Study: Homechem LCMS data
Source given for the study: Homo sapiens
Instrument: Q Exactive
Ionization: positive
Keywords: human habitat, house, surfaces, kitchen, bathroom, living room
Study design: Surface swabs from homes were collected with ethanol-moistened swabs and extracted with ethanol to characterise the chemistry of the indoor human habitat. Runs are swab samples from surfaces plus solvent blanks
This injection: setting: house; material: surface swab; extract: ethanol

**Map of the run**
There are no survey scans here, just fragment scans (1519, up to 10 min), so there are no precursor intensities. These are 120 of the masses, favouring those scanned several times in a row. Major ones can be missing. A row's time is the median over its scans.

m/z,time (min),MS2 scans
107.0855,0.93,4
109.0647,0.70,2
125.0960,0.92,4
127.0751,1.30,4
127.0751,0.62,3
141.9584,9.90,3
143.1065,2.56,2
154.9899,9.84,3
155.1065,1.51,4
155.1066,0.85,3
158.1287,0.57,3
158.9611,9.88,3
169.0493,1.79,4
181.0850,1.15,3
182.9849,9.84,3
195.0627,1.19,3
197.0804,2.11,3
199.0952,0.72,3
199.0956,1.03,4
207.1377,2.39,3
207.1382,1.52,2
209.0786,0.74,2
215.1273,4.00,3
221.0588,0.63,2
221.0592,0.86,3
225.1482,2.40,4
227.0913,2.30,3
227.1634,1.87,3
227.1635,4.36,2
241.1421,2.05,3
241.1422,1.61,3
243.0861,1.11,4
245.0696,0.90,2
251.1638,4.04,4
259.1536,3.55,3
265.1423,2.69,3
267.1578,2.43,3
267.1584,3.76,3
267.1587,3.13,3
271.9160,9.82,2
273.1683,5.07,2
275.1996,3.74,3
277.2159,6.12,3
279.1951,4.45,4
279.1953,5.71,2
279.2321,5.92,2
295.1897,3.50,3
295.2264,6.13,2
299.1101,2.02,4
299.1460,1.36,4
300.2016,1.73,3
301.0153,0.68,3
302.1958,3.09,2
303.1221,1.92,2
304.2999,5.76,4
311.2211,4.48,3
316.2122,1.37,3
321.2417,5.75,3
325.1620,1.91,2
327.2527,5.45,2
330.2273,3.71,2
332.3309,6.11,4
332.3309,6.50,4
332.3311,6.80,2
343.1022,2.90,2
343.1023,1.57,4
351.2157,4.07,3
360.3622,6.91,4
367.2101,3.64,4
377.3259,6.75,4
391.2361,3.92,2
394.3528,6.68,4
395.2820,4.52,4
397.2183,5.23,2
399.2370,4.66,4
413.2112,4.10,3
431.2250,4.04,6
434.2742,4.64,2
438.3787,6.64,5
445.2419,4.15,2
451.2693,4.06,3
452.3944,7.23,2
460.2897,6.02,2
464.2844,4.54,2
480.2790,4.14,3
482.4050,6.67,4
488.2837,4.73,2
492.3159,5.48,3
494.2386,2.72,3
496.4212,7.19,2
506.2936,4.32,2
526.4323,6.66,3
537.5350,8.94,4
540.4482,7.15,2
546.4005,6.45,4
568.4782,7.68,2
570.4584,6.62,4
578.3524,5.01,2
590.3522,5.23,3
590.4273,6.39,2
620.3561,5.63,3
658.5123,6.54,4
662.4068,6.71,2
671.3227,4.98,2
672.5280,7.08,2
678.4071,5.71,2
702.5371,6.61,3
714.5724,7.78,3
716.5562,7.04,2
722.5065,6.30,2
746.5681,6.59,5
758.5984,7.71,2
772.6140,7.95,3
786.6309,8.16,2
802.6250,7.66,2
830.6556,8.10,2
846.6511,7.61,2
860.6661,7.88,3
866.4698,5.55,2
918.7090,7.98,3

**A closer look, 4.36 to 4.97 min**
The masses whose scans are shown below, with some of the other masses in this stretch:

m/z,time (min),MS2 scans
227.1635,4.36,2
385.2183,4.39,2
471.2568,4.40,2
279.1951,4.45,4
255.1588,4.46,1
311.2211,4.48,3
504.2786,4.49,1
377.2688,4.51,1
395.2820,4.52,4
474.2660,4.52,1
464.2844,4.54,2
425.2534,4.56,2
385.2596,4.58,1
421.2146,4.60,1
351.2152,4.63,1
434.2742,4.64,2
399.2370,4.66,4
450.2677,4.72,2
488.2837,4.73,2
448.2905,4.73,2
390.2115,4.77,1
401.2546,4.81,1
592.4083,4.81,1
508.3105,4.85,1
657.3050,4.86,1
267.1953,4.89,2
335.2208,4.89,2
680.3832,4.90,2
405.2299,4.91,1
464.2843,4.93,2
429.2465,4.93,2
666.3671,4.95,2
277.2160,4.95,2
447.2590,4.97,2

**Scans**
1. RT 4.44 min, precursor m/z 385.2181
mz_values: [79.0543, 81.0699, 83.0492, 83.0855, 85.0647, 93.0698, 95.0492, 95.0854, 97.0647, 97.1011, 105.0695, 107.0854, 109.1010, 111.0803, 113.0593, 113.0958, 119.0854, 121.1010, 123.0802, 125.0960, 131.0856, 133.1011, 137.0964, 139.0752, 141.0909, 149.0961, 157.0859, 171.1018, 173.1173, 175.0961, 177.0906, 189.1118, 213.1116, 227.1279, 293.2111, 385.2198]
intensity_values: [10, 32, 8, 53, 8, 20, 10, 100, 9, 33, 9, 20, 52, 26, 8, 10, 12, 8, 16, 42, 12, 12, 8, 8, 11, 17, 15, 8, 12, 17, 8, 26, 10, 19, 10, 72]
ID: Small ions: 173.1173 C9H17O3+, 171.1018 C9H15O3+, 157.0859 C8H13O3+, 149.0961 C10H13O+, 141.0909 C8H13O2+, 139.0752 C8H11O2+, 137.0964 C9H13O+, 133.1011 C10H13+, 131.0856 C10H11+, 123.0802 C8H11O+, 121.1010 C9H13+, 119.0854 C9H11+, 113.0958 C7H13O+, 113.0593 C6H9O2+, 111.0803 C7H11O+, 109.1010 C8H13+, 107.0854 C8H11+, 105.0695 C8H9+, 97.1011 C7H13+, 97.0647 C6H9O+, 95.0854 C7H11+, 95.0492 C6H7O+, 93.0698 C7H9+, 85.0647 C5H9O+, 83.0855 C6H11+, 83.0492 C5H7O+, 81.0699 C6H9+, 79.0543 C6H7+.

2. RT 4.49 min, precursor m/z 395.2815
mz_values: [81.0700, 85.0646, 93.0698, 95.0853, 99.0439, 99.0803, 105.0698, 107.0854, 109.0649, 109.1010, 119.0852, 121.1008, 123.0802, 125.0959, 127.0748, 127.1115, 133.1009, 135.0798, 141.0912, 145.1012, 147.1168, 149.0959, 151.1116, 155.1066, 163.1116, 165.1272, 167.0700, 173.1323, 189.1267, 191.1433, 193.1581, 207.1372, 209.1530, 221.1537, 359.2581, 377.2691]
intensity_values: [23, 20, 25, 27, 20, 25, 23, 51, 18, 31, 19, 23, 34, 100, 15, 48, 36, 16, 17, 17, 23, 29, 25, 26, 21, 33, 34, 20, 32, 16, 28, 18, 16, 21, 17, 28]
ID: Candidate ion formulas, none certain: C20H43O5S+ 0.26. Small ions: 173.1323 C13H17+, 165.1272 C11H17O+, 163.1116 C11H15O+, 155.1066 C9H15O2+, 151.1116 C10H15O+, 149.0959 C10H13O+, 147.1168 C11H15+, 145.1012 C11H13+, 141.0912 C8H13O2+, 135.0798 C9H11O+, 133.1009 C10H13+, 127.1115 C8H15O+, 127.0748 C7H11O2+, 123.0802 C8H11O+, 121.1008 C9H13+, 119.0852 C9H11+, 109.1010 C8H13+, 109.0649 C7H9O+, 107.0854 C8H11+, 105.0698 C8H9+, 99.0803 C6H11O+, 99.0439 C5H7O2+, 95.0853 C7H11+, 93.0698 C7H9+, 85.0646 C5H9O+, 81.0700 C6H9+.

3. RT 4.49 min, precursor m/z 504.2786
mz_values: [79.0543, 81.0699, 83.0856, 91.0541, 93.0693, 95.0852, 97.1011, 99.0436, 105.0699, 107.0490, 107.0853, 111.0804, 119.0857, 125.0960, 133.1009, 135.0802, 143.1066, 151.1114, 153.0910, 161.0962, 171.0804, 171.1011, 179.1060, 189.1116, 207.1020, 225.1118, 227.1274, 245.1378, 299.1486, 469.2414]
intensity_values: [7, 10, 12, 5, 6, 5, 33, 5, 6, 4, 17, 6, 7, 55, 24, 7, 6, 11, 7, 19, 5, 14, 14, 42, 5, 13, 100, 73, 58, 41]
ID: Ion formula probably C24H42NO10+. A better scan would help confirm this.
Peak formulas, by exact mass:
- 79.0543: C6H7+
- 81.0699: C6H9+
- 83.0856: C6H11+
- 91.0541: C7H7+
- 93.0693: C7H9+
- 95.0852: C7H11+
- 97.1011: C7H13+
- 99.0436: C5H7O2+
- 105.0699: C8H9+
- 107.0490: C7H7O+
- 107.0853: C8H11+
- 111.0804: C7H11O+
- 119.0857: C9H11+
- 133.1009: C10H13+
- 135.0802: C9H11O+
- 143.1066: C8H15O2+
- 151.1114: C10H15O+
- 153.0910: C9H13O2+
- 161.0962: C11H13O+
- 171.0804: C12H11O+
- 171.1011: C9H15O3+
- 179.1060: C11H15O2+
- 189.1116: C9H17O4+
- 207.1020: C12H15O3+
- 225.1118: C12H17O4+
- 227.1274: C12H19O4+
- 245.1378: C12H21O5+
- 299.1486: C15H23O6+
- 469.2414: C24H37O9+ (H2O + NH3 lost)

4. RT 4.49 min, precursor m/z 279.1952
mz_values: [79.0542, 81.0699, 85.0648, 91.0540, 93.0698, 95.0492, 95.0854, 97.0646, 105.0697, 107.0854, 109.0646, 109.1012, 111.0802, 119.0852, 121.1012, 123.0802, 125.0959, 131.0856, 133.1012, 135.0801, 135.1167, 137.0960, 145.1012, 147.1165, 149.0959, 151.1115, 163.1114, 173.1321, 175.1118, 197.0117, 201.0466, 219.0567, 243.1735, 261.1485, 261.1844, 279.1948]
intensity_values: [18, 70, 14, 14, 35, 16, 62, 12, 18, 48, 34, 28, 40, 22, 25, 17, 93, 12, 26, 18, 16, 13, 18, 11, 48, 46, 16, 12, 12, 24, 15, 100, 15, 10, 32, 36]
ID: Ion formula C17H27O3+; adduct and structure open.
Peak formulas, by exact mass:
- 79.0542: C6H7+
- 81.0699: C6H9+
- 85.0648: C5H9O+
- 91.0540: C7H7+
- 93.0698: C7H9+
- 95.0492: C6H7O+
- 95.0854: C7H11+
- 97.0646: C6H9O+
- 105.0697: C8H9+
- 107.0854: C8H11+
- 109.0646: C7H9O+
- 109.1012: C8H13+
- 111.0802: C7H11O+
- 119.0852: C9H11+
- 121.1012: C9H13+
- 123.0802: C8H11O+
- 131.0856: C10H11+
- 133.1012: C10H13+
- 135.0801: C9H11O+
- 135.1167: C10H15+
- 137.0960: C9H13O+
- 145.1012: C11H13+
- 147.1165: C11H15+
- 149.0959: C10H13O+
- 151.1115: C10H15O+
- 163.1114: C11H15O+
- 173.1321: C13H17+
- 175.1118: C12H15O+
- 243.1735: C17H23O+ (2 H2O lost)
- 261.1844: C17H25O2+ (H2O lost)
- 279.1948: precursor

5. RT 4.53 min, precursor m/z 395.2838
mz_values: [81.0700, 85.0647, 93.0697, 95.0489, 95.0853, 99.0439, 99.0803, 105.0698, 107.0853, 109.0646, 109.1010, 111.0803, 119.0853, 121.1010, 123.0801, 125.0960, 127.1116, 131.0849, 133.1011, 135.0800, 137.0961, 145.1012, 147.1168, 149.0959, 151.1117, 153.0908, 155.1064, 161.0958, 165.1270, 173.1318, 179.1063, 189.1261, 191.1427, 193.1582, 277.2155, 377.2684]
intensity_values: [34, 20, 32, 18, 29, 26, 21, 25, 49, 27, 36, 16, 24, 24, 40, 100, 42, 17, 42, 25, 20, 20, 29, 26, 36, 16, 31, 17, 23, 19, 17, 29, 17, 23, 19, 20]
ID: Small ions: 173.1318 C13H17+, 165.1270 C11H17O+, 155.1064 C9H15O2+, 153.0908 C9H13O2+, 151.1117 C10H15O+, 149.0959 C10H13O+, 147.1168 C11H15+, 145.1012 C11H13+, 137.0961 C9H13O+, 135.0800 C9H11O+, 133.1011 C10H13+, 131.0849 C10H11+, 127.1116 C8H15O+, 123.0801 C8H11O+, 121.1010 C9H13+, 119.0853 C9H11+, 111.0803 C7H11O+, 109.1010 C8H13+, 109.0646 C7H9O+, 107.0853 C8H11+, 105.0698 C8H9+, 99.0803 C6H11O+, 99.0439 C5H7O2+, 95.0853 C7H11+, 95.0489 C6H7O+, 93.0697 C7H9+, 85.0647 C5H9O+, 81.0700 C6H9+.

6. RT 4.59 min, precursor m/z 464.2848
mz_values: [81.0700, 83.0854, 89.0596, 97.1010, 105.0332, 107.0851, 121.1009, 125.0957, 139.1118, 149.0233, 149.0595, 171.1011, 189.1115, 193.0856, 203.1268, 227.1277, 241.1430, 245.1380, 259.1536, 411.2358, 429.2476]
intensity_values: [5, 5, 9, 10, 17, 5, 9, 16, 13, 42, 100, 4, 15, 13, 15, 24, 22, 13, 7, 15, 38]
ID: Ion formula probably C22H42NO9+.
Peak formulas, by exact mass:
- 81.0700: C6H9+
- 83.0854: C6H11+
- 89.0596: C4H9O2+
- 97.1010: C7H13+
- 105.0332: C7H5O+
- 107.0851: C8H11+
- 121.1009: C9H13+
- 139.1118: C9H15O+
- 149.0233: C8H5O3+
- 149.0595: C9H9O2+
- 171.1011: C9H15O3+
- 189.1115: C9H17O4+
- 193.0856: C11H13O3+
- 203.1268: C10H19O4+
- 227.1277: C12H19O4+
- 241.1430: C13H21O4+
- 245.1380: C12H21O5+
- 259.1536: C13H23O5+
- 411.2358: C22H35O7+ (2 H2O + NH3 lost)
- 429.2476: C22H37O8+ (H2O + NH3 lost)

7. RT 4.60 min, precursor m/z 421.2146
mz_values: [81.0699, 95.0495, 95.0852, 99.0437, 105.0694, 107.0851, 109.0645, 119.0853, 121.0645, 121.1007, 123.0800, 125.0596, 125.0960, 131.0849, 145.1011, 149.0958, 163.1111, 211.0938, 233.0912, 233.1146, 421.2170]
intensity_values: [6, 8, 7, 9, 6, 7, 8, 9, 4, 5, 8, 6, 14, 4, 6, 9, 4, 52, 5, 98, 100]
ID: Small ions: 149.0958 C10H13O+, 145.1011 C11H13+, 125.0596 C7H9O2+, 123.0800 C8H11O+, 119.0853 C9H11+, 109.0645 C7H9O+, 107.0851 C8H11+, 105.0694 C8H9+, 99.0437 C5H7O2+, 95.0852 C7H11+, 95.0495 C6H7O+, 81.0699 C6H9+.

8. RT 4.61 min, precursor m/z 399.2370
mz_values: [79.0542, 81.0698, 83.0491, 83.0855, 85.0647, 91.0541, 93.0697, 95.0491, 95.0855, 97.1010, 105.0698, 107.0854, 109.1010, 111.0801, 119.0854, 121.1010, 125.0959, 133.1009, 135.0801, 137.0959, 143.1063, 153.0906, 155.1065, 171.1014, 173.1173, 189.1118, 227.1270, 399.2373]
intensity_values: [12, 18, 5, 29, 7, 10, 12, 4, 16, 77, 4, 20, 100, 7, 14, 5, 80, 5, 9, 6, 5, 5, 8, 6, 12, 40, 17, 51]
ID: Ion C21H35O7+, likely [M+H]+ of C21H34O7; structure open.
Peak formulas, by exact mass:
- 79.0542: C6H7+
- 81.0698: C6H9+
- 83.0491: C5H7O+
- 83.0855: C6H11+
- 85.0647: C5H9O+
- 91.0541: C7H7+
- 93.0697: C7H9+
- 95.0491: C6H7O+
- 95.0855: C7H11+
- 97.1010: C7H13+
- 105.0698: C8H9+
- 107.0854: C8H11+
- 109.1010: C8H13+
- 111.0801: C7H11O+
- 119.0854: C9H11+
- 121.1010: C9H13+
- 133.1009: C10H13+
- 135.0801: C9H11O+
- 137.0959: C9H13O+
- 143.1063: C8H15O2+
- 153.0906: C9H13O2+
- 155.1065: C9H15O2+
- 171.1014: C9H15O3+
- 173.1173: C9H17O3+
- 189.1118: C9H17O4+
- 227.1270: C12H19O4+
- 399.2373: precursor

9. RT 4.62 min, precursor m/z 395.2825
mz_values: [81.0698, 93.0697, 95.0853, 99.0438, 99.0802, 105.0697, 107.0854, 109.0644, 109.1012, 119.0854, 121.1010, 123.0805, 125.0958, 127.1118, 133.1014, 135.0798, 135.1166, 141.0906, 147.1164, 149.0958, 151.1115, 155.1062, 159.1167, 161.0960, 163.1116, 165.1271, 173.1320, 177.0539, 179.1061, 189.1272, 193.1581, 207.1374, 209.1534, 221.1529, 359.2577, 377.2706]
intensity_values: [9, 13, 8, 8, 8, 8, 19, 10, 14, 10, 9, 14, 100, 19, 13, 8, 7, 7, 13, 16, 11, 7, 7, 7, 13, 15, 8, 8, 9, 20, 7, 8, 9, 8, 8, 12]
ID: Candidate ion formulas, none certain: C20H43O5S+ 0.42. Small ions: 173.1320 C13H17+, 165.1271 C11H17O+, 163.1116 C11H15O+, 159.1167 C12H15+, 155.1062 C9H15O2+, 151.1115 C10H15O+, 149.0958 C10H13O+, 147.1164 C11H15+, 141.0906 C8H13O2+, 135.1166 C10H15+, 135.0798 C9H11O+, 133.1014 C10H13+, 127.1118 C8H15O+, 123.0805 C8H11O+, 121.1010 C9H13+, 119.0854 C9H11+, 109.1012 C8H13+, 109.0644 C7H9O+, 107.0854 C8H11+, 105.0697 C8H9+, 99.0802 C6H11O+, 99.0438 C5H7O2+, 95.0853 C7H11+, 93.0697 C7H9+, 81.0698 C6H9+.

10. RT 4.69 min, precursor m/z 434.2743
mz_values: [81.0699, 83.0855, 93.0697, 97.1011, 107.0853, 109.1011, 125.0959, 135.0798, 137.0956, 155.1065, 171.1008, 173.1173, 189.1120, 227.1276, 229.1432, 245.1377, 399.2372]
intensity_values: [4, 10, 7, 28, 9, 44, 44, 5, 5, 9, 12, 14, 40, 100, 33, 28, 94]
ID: Ion C21H40NO8+, likely [M+NH4]+ of C21H36O8; structure open.
Peak formulas, by exact mass:
- 81.0699: C6H9+
- 83.0855: C6H11+
- 93.0697: C7H9+
- 97.1011: C7H13+
- 107.0853: C8H11+
- 109.1011: C8H13+
- 135.0798: C9H11O+
- 137.0956: C9H13O+
- 155.1065: C9H15O2+
- 171.1008: C9H15O3+
- 173.1173: C9H17O3+
- 189.1120: C9H17O4+
- 227.1276: C12H19O4+
- 229.1432: C12H21O4+
- 245.1377: C12H21O5+
- 399.2372: C21H35O7+ (H2O + NH3 lost)

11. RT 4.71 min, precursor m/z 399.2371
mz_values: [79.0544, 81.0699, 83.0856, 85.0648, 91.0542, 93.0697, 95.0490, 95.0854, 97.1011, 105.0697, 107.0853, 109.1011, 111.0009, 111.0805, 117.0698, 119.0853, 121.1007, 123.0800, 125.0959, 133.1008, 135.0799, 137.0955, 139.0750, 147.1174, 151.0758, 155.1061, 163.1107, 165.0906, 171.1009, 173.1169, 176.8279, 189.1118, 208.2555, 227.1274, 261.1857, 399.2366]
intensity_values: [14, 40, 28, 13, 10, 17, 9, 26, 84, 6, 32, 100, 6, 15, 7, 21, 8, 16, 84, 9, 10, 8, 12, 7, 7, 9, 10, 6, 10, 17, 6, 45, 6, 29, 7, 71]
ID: Elutes with scan 10, and together they fit one molecule, C21H36O8, as [M+NH4]+ there and [M+H-H2O]+ here. So this ion is probably C21H35O7+.
Peak formulas, by exact mass:
- 79.0544: C6H7+
- 81.0699: C6H9+
- 83.0856: C6H11+
- 85.0648: C5H9O+
- 91.0542: C7H7+
- 93.0697: C7H9+
- 95.0490: C6H7O+
- 95.0854: C7H11+
- 97.1011: C7H13+
- 105.0697: C8H9+
- 107.0853: C8H11+
- 109.1011: C8H13+
- 111.0805: C7H11O+
- 117.0698: C9H9+
- 119.0853: C9H11+
- 121.1007: C9H13+
- 123.0800: C8H11O+
- 133.1008: C10H13+
- 135.0799: C9H11O+
- 137.0955: C9H13O+
- 139.0750: C8H11O2+
- 147.1174: C11H15+
- 151.0758: C9H11O2+
- 155.1061: C9H15O2+
- 163.1107: C11H15O+
- 165.0906: C10H13O2+
- 171.1009: C9H15O3+
- 173.1169: C9H17O3+
- 189.1118: C9H17O4+
- 227.1274: C12H19O4+
- 399.2366: precursor

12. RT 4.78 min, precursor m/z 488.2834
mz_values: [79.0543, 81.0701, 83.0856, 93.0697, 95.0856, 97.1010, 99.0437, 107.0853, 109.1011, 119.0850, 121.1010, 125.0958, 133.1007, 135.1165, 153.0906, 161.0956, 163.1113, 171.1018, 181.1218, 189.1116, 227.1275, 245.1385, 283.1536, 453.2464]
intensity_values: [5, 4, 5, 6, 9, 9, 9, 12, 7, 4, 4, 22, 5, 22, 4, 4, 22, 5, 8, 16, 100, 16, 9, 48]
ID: Candidate ion formulas, none certain: C24H42NO9+ 0.26. Neutral losses: H2O + NH3 to 453.2464. Small ions: 171.1018 C9H15O3+, 163.1113 C11H15O+, 135.1165 C10H15+, 109.1011 C8H13+, 107.0853 C8H11+, 99.0437 C5H7O2+, 97.1010 C7H13+, 95.0856 C7H11+, 93.0697 C7H9+, 83.0856 C6H11+, 79.0543 C6H7+.

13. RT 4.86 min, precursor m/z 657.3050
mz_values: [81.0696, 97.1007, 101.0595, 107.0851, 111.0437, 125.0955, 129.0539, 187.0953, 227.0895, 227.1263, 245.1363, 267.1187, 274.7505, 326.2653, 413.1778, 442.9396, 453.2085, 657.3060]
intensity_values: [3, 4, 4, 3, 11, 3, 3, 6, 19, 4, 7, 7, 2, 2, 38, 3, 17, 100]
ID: Small ions: 129.0539 C6H9O3+, 111.0437 C6H7O2+, 107.0851 C8H11+, 101.0595 C5H9O2+, 97.1007 C7H13+, 81.0696 C6H9+.

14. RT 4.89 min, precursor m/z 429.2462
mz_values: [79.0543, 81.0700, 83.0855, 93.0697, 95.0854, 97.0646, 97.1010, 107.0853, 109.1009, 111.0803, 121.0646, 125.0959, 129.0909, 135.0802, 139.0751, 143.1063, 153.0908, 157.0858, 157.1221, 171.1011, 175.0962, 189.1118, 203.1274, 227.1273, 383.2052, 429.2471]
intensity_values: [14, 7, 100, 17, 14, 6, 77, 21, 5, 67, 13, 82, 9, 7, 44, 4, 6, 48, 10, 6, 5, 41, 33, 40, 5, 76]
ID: Ion formula probably C22H37O8+.
Peak formulas, by exact mass:
- 79.0543: C6H7+
- 81.0700: C6H9+
- 83.0855: C6H11+
- 93.0697: C7H9+
- 95.0854: C7H11+
- 97.0646: C6H9O+
- 97.1010: C7H13+
- 107.0853: C8H11+
- 109.1009: C8H13+
- 111.0803: C7H11O+
- 121.0646: C8H9O+
- 129.0909: C7H13O2+
- 135.0802: C9H11O+
- 139.0751: C8H11O2+
- 143.1063: C8H15O2+
- 153.0908: C9H13O2+
- 157.0858: C8H13O3+
- 157.1221: C9H17O2+
- 171.1011: C9H15O3+
- 175.0962: C8H15O4+
- 189.1118: C9H17O4+
- 203.1274: C10H19O4+
- 227.1273: C12H19O4+
- 383.2052: C20H31O7+ (C2H6O lost)
- 429.2471: precursor

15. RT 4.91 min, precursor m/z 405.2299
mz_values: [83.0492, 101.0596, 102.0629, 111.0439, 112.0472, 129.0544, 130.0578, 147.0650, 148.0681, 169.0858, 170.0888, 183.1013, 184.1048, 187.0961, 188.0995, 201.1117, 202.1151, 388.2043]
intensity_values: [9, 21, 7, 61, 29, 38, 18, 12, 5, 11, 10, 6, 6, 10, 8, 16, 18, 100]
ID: Neutral losses: NH3 to 388.2043. Small ions: 169.0858 C9H13O3+, 147.0650 C6H11O4+, 129.0544 C6H9O3+, 111.0439 C6H7O2+, 101.0596 C5H9O2+, 83.0492 C5H7O+.

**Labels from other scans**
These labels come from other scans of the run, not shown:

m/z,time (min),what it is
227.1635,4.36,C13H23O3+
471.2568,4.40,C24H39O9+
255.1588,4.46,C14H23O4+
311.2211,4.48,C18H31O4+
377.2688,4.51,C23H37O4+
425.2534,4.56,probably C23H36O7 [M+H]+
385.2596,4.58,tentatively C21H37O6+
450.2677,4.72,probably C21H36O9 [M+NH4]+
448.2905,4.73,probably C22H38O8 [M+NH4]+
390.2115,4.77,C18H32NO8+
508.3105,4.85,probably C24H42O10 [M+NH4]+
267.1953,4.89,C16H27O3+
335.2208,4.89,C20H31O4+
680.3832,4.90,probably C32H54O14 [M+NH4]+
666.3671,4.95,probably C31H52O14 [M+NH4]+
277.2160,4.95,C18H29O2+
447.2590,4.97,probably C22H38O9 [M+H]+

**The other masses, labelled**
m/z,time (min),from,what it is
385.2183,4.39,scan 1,unlabelled
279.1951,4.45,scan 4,C17H27O3+
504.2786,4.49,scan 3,tentatively C24H42NO10+
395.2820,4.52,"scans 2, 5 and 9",unlabelled
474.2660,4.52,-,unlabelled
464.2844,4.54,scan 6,tentatively C22H42NO9+
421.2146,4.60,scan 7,unlabelled
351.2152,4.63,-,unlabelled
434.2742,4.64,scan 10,probably C21H36O8 [M+NH4]+
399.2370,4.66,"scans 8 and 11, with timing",probably [M+H-H2O]+ of the molecule that gives 434.2742 (C21H36O8)
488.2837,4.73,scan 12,unlabelled
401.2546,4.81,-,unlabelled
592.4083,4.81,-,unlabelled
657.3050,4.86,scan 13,unlabelled
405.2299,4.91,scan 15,unlabelled
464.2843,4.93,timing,probably [M+NH4]+ of the molecule that gives 447.2590 (C22H38O9)
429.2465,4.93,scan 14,tentatively C22H37O8+

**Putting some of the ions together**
- At 4.64 min, 2 masses probably come from one molecule, C21H36O8: 434.2742 [M+NH4]+ and 399.2370 [M+H-H2O]+.
- At 4.97 min, 2 masses probably come from one molecule, C22H38O9: 447.2590 [M+H]+ and 464.2843 [M+NH4]+.